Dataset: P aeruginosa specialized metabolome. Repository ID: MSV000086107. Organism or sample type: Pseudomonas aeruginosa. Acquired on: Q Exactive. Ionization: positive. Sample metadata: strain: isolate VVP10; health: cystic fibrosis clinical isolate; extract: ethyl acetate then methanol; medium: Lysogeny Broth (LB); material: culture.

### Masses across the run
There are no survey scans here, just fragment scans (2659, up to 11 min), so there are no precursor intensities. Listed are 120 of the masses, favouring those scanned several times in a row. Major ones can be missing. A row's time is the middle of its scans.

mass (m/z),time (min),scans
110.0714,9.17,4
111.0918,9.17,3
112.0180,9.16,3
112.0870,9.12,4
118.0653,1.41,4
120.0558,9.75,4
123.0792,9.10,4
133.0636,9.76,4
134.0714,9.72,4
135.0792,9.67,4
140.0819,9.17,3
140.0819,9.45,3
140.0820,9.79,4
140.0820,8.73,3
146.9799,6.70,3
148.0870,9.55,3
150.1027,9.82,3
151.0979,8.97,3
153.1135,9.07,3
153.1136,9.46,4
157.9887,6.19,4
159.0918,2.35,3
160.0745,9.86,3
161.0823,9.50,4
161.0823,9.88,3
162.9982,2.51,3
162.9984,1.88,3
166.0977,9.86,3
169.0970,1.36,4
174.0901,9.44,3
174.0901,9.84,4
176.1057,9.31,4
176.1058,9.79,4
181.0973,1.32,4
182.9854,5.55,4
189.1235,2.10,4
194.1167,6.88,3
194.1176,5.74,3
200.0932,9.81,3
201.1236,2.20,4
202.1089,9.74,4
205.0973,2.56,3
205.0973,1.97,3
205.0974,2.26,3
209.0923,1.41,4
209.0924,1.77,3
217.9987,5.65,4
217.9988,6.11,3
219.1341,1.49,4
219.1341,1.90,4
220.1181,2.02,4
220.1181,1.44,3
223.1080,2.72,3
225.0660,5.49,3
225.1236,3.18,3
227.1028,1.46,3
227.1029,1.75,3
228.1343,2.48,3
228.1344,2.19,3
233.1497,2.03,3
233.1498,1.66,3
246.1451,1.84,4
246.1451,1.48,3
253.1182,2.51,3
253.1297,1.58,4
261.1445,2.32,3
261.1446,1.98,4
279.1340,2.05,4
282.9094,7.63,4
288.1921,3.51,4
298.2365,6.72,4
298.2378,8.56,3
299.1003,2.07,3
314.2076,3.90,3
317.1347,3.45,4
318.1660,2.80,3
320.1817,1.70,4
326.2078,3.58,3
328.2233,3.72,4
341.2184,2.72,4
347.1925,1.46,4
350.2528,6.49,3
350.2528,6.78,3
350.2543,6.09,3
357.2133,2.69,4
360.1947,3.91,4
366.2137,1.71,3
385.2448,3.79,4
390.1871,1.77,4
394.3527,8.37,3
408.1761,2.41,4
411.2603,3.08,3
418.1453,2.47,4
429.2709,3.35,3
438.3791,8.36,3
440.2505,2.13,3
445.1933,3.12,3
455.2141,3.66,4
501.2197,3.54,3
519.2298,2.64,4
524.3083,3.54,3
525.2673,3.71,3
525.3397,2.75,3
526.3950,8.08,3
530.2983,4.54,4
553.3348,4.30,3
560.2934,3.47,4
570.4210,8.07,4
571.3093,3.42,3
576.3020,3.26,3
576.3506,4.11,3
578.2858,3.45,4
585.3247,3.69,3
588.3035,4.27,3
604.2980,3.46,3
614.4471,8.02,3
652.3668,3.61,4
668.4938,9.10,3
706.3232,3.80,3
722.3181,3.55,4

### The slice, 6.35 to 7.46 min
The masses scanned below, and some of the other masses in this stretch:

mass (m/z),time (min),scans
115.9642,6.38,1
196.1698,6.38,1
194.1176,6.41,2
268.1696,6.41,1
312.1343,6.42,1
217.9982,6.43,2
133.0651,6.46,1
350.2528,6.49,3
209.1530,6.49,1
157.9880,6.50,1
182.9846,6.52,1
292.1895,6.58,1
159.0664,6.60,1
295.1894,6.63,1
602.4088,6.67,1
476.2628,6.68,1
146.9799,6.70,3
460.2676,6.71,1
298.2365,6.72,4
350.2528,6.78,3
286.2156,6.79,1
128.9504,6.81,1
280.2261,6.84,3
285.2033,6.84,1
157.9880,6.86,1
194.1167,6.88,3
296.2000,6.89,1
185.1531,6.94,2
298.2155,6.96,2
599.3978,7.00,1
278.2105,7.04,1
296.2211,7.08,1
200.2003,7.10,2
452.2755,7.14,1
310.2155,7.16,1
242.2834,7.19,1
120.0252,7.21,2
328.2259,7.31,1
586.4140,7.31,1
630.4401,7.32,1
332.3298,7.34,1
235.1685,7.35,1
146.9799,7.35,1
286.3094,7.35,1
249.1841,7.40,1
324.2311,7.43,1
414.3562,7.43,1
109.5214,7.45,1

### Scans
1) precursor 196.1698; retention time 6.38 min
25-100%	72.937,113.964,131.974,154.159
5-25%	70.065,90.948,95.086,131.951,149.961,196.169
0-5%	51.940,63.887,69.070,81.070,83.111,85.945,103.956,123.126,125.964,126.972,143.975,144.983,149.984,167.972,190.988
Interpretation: Best ion formula, uncertain: C12H22NO+. Some main peaks are unassigned, so the spectrum may be mixed.

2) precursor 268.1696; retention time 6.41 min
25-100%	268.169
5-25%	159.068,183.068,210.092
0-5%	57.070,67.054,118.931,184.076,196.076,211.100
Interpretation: C18H22NO+ fits the precursor's mass; [M+H]+ of C18H21NO. Structure not assigned.
Peak assignments:
57.070 C4H9+
67.054 C5H7+
159.068 C10H9NO+•
183.068 C12H9NO+•
184.076 C12H10NO+ (C6H12 lost)
196.076 C13H10NO+ (C5H12 lost)
210.092 C14H12NO+ (C4H10 lost)
268.169 C18H22NO+ precursor

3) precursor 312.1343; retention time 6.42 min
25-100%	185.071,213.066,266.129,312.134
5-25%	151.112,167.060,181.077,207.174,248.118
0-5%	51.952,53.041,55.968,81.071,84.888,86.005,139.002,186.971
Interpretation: Elutes with scan 2, and the two masses fit one molecule, C18H21NO, as [M+H]+ there and [M+2Na-H]+ here. Going by this scan only: Likely formula C17H17N3O3 ([M+H]+, ion C17H18N3O3+). (p = 0.98).
Peak assignments:
167.060 C11H7N2+ (C6H11NO3 lost)
185.071 C11H9N2O+ (C6H9NO2 lost)
213.066 C12H9N2O2+ (C5H9NO lost)
248.118 C16H14N3+ (CH2O2 + H2O lost)
266.129 C16H16N3O+ (CH2O2 lost)
312.134 C17H18N3O3+ precursor
Chance of each structure for C17H17N3O3 [M+H]+:
CC(C)C(NC(=O)c1cc2c(cn1)[nH]c1ccccc12)C(=O)O (0.31)
CC(C)C(NC(=O)c1nccc2c1[nH]c1ccccc12)C(=O)O (in silico) (0.09)
other (0.60)

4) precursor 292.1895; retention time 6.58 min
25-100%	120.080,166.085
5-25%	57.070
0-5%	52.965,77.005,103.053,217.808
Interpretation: [M+H]+ of C17H25NO3, probably Phe-C8:0, CCCCCCCC(=O)NC(Cc1ccccc1)C(=O)O. (p = 0.72).
Peak assignments:
57.070 C4H9+ (*CCCC)
103.053 C8H7+ (C9H19NO3 lost)
120.080 C8H10N+ phenylalanine immonium
166.085 C9H12NO2+ (*NC(Cc1ccccc1)C(=O)O)
Chance of each structure for C17H25NO3 [M+H]+:
Phe-C8:0, CCCCCCCC(=O)NC(Cc1ccccc1)C(=O)O (0.72)
other (0.28)

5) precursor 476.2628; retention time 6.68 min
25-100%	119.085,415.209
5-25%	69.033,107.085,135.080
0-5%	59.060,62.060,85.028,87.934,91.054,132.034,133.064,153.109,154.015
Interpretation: Low-mass fragments fit 119.085 C9H11+, 107.085 C8H11+, 69.033 C4H5O+. No confident formula. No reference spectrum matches.

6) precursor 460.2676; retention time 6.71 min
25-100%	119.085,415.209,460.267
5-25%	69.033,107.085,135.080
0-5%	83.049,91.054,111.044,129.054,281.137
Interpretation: Losses from the precursor: C2H7N to 415.209. Low-mass fragments fit 119.085 C9H11+, 107.085 C8H11+, 69.033 C4H5O+. Formula candidates: C24H39NNaO6+ 0.22. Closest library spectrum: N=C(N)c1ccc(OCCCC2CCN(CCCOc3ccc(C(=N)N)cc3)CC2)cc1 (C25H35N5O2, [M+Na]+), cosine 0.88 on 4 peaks; too weak to name it.

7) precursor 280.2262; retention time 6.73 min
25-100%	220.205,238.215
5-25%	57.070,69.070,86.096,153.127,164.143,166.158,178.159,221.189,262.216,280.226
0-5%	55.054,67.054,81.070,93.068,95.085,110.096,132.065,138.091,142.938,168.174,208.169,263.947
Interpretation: The ion is C17H30NO2+.

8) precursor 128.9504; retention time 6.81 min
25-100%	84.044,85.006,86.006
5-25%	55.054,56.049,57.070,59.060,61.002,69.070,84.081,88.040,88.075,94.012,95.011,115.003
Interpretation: No confident formula. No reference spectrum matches.

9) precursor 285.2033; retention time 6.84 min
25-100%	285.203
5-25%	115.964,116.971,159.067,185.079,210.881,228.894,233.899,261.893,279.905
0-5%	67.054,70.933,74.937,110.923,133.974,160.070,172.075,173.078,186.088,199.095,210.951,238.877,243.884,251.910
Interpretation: Best ion formula, uncertain: C19H26NO+. The selected precursor is its M+1 isotope peak.

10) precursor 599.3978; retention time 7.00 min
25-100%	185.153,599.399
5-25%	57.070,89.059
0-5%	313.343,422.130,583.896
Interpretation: Likely formula C29H58O12 ([M+H]+, ion C29H59O12+). (p = 0.96). Class: Fatty Acyls.
Peak assignments:
57.070 C4H9+
89.059 C4H9O2+
185.153 C11H21O2+
599.399 C29H59O12+ precursor
Chance of each structure for C29H58O12 [M+H]+:
CCCCCCCCC(=O)OCCOCCOCCOCCOCCOCCOCCOCCOCCOCCO (0.49)
other (0.51)

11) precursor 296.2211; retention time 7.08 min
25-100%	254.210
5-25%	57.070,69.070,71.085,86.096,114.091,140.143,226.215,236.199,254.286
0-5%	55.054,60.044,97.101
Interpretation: The ion is C17H30NO3+. (p = 0.99).
Peak assignments:
57.070 C4H9+
60.044 C2H6NO+
69.070 C5H9+
71.085 C5H11+
86.096 C5H12N+
97.101 C7H13+ (C10H17NO3 lost)
114.091 C6H12NO+ (C11H18O2 lost)
140.143 C9H18N+ (C8H12O3 lost)
254.210 C15H28NO2+ (C2H2O lost)

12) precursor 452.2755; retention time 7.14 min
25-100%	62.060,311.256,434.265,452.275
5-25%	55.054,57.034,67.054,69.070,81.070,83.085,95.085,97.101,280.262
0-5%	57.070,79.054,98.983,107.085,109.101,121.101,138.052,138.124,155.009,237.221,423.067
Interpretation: The ion is C21H43NO7P+. (p = 1.00).
Peak assignments:
55.054 C4H7+
57.034 C3H5O+
57.070 C4H9+
62.060 C2H8NO+
67.054 C5H7+
69.070 C5H9+
81.070 C6H9+
83.085 C6H11+
95.085 C7H11+
97.101 C7H13+
109.101 C8H13+
121.101 C9H13+
237.221 C16H29O+
434.265 C21H41NO6P+ (H2O lost)
452.275 C21H43NO7P+ precursor

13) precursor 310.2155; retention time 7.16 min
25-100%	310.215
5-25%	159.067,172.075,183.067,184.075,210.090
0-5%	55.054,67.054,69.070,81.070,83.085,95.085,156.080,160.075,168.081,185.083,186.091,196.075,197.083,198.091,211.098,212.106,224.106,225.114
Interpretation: Low-mass fragments fit 156.080 C11H10N+, 95.085 C7H11+, 83.085 C6H11+, 81.070 C6H9+, 69.070 C5H9+, 67.054 C5H7+, 55.054 C4H7+. No confident formula. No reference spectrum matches.

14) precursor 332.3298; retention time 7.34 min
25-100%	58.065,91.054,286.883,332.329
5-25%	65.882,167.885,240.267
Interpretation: Low-mass fragments fit 91.054 C7H7+, 58.065 C3H8N+. Often a marker: 91.054 (benzyl or tropylium); isomers are possible. No confident formula. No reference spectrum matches.

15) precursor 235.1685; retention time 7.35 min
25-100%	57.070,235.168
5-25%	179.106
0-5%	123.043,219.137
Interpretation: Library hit: 3,5-Ditert-butyl-4-hydroxybenzaldehyde; C15H22O2; [M+H]+; CC(C)(C)c1cc(C=O)cc(C(C)(C)C)c1O. The spectrum does not separate it from Petasol (C=C(C)C1CC2(C)C(=CC1=O)CCC(O)C2C).
Peak assignments:
57.070 C4H9+ (C11H14O2 lost)
123.043 C7H7O2+ (C8H16 lost)
179.106 C11H15O2+ (C4H8 lost)
219.137 C14H19O2+ (CH4 lost)
235.168 C15H23O2+ precursor

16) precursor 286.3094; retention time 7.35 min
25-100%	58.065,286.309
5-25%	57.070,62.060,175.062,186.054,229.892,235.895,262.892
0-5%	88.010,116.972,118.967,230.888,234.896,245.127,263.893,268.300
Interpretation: The ion is C18H40NO+. (p = 0.95).
Peak assignments:
57.070 C4H9+
58.065 C3H8N+
62.060 C2H8NO+
268.300 C18H38N+ (H2O lost)
286.309 C18H40NO+ precursor

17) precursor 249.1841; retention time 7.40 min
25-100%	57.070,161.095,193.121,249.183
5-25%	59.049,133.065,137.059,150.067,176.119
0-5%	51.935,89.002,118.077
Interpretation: Losses from the precursor: C4H8 to 193.121. Low-mass fragments fit 59.049 C3H7O+, 57.070 C4H9+. No confident formula. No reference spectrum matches.

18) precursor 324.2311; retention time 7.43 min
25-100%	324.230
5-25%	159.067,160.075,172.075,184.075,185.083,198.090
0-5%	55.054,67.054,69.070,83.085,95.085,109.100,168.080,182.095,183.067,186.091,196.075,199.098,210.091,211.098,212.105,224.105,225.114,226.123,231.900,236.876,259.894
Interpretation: Low-mass fragments fit 95.085 C7H11+, 69.070 C5H9+, 67.054 C5H7+, 55.054 C4H7+. No confident formula. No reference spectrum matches.

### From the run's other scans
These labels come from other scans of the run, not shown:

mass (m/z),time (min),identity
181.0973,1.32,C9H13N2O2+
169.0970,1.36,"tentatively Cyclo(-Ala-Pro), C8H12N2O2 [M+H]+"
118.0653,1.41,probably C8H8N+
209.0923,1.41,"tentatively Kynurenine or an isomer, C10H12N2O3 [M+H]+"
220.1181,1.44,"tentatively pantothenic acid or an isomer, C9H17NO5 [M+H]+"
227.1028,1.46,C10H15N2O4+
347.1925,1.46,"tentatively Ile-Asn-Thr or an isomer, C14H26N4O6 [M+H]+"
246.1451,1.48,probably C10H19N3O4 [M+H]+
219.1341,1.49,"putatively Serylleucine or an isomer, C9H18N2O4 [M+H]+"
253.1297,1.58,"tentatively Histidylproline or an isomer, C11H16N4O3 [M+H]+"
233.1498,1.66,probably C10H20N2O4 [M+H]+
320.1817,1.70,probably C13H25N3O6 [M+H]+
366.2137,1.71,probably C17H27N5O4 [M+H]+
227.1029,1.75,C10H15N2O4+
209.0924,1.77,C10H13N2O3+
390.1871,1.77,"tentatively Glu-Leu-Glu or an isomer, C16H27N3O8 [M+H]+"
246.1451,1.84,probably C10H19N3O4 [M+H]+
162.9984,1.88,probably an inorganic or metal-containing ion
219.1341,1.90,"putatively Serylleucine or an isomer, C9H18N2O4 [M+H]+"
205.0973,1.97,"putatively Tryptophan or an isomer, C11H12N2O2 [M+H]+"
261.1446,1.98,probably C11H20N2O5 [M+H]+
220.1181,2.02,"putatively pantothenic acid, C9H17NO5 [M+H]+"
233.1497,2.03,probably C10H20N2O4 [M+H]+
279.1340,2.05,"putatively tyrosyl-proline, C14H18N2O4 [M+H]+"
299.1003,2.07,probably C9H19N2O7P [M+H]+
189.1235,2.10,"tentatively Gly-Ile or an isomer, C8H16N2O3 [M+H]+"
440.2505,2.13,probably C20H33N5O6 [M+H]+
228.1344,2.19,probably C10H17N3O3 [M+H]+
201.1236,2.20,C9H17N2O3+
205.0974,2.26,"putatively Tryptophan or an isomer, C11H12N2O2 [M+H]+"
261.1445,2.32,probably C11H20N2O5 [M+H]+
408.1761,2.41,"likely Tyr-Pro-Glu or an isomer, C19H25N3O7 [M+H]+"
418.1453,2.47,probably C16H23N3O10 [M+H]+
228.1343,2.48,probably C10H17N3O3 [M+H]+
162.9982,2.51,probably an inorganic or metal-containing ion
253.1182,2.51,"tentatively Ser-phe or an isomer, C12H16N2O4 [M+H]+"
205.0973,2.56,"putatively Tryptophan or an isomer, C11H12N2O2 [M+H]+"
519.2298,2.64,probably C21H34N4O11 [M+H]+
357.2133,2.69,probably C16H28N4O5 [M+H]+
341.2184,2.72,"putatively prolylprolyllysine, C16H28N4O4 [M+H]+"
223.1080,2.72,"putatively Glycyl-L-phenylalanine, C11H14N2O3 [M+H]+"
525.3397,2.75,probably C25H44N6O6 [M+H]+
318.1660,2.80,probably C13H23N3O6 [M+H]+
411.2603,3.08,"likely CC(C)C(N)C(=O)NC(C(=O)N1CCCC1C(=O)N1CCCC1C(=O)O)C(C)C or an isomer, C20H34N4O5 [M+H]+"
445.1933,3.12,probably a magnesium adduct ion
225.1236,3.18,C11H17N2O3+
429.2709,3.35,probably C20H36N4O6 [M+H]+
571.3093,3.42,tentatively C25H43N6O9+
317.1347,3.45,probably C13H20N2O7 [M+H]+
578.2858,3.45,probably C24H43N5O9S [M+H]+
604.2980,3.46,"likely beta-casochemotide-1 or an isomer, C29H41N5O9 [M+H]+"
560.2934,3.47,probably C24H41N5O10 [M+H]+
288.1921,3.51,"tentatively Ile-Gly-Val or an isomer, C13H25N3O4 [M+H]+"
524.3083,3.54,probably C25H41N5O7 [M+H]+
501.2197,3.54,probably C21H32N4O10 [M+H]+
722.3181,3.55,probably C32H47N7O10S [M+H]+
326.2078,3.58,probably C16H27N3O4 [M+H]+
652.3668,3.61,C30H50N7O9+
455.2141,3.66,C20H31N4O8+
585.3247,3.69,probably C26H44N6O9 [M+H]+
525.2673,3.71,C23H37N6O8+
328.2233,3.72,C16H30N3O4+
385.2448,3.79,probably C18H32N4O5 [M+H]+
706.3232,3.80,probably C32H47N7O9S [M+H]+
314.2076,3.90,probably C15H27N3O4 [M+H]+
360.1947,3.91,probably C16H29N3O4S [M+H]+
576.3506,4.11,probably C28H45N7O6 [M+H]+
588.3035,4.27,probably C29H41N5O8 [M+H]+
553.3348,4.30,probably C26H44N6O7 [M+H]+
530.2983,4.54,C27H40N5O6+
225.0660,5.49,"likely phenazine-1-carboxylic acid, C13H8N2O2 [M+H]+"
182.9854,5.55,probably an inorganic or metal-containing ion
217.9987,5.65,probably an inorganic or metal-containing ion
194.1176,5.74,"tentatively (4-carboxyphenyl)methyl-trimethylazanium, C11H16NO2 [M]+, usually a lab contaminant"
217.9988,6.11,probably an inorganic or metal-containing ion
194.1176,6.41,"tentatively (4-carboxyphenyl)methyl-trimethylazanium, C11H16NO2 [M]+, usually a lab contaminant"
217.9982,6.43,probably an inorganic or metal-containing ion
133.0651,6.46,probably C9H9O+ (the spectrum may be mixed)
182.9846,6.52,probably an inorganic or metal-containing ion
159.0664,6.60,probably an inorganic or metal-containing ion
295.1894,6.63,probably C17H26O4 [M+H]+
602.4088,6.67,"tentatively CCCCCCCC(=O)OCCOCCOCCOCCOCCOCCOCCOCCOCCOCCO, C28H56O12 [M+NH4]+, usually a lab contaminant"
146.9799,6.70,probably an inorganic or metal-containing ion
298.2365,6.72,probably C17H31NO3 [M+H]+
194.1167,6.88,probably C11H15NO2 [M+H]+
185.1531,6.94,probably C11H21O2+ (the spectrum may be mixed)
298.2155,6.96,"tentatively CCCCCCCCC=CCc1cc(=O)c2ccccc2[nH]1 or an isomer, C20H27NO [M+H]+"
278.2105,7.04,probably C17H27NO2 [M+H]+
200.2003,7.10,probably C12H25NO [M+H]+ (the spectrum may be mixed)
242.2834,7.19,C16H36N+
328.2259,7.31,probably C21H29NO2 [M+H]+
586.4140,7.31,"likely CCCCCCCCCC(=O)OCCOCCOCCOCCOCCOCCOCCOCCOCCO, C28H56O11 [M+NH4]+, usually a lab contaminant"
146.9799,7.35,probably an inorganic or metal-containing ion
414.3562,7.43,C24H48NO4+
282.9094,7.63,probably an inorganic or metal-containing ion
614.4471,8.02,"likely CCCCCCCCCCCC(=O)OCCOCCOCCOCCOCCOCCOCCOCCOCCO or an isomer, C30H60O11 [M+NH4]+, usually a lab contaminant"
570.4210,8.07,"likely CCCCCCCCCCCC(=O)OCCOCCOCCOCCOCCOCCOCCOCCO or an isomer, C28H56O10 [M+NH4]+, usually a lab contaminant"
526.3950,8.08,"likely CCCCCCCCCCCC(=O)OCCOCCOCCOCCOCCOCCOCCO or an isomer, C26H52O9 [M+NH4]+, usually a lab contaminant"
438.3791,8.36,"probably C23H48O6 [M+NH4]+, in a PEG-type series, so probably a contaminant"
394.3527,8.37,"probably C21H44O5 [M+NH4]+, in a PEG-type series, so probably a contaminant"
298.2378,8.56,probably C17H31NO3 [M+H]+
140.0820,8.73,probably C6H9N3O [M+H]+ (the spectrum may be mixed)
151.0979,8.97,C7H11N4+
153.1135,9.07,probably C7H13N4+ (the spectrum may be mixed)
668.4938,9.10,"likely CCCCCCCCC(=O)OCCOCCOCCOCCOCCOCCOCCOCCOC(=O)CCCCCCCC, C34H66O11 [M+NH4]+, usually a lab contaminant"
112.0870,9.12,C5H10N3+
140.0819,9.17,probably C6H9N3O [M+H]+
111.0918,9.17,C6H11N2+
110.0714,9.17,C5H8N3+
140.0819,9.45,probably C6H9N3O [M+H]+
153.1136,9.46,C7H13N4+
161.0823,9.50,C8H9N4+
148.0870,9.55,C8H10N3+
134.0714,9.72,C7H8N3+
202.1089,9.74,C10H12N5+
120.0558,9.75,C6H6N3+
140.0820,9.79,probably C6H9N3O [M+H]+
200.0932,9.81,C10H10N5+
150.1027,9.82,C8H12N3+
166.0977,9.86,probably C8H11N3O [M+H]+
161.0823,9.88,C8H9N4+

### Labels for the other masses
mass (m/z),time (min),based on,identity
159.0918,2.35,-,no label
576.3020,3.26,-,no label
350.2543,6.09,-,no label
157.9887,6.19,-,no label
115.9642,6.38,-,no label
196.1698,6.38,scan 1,tentatively C12H22NO+ (the spectrum may be mixed)
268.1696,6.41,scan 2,probably C18H21NO [M+H]+
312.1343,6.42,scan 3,probably C17H17N3O3 [M+H]+
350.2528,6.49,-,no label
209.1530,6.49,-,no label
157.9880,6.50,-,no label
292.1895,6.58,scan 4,"likely Phe-C8:0, C17H25NO3 [M+H]+"
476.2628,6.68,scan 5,no label
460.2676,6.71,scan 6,no label
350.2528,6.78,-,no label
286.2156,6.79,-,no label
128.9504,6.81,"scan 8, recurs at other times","no label (perhaps background, or a peak's tail)"
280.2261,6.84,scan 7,probably C17H30NO2+
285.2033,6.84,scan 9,perhaps an isotope peak of C19H26NO+
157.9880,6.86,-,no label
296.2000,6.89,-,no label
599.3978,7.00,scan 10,probably C29H58O12 [M+H]+
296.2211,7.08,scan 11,C17H30NO3+
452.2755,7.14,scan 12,C21H43NO7P+
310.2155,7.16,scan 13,no label
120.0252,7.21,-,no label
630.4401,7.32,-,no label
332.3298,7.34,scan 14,no label
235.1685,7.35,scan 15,"putatively 3,5-Ditert-butyl-4-hydroxybenzaldehyde or an isomer, C15H22O2 [M+H]+, usually a lab contaminant"
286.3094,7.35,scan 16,C18H40NO+
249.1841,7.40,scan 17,no label
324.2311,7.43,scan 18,no label
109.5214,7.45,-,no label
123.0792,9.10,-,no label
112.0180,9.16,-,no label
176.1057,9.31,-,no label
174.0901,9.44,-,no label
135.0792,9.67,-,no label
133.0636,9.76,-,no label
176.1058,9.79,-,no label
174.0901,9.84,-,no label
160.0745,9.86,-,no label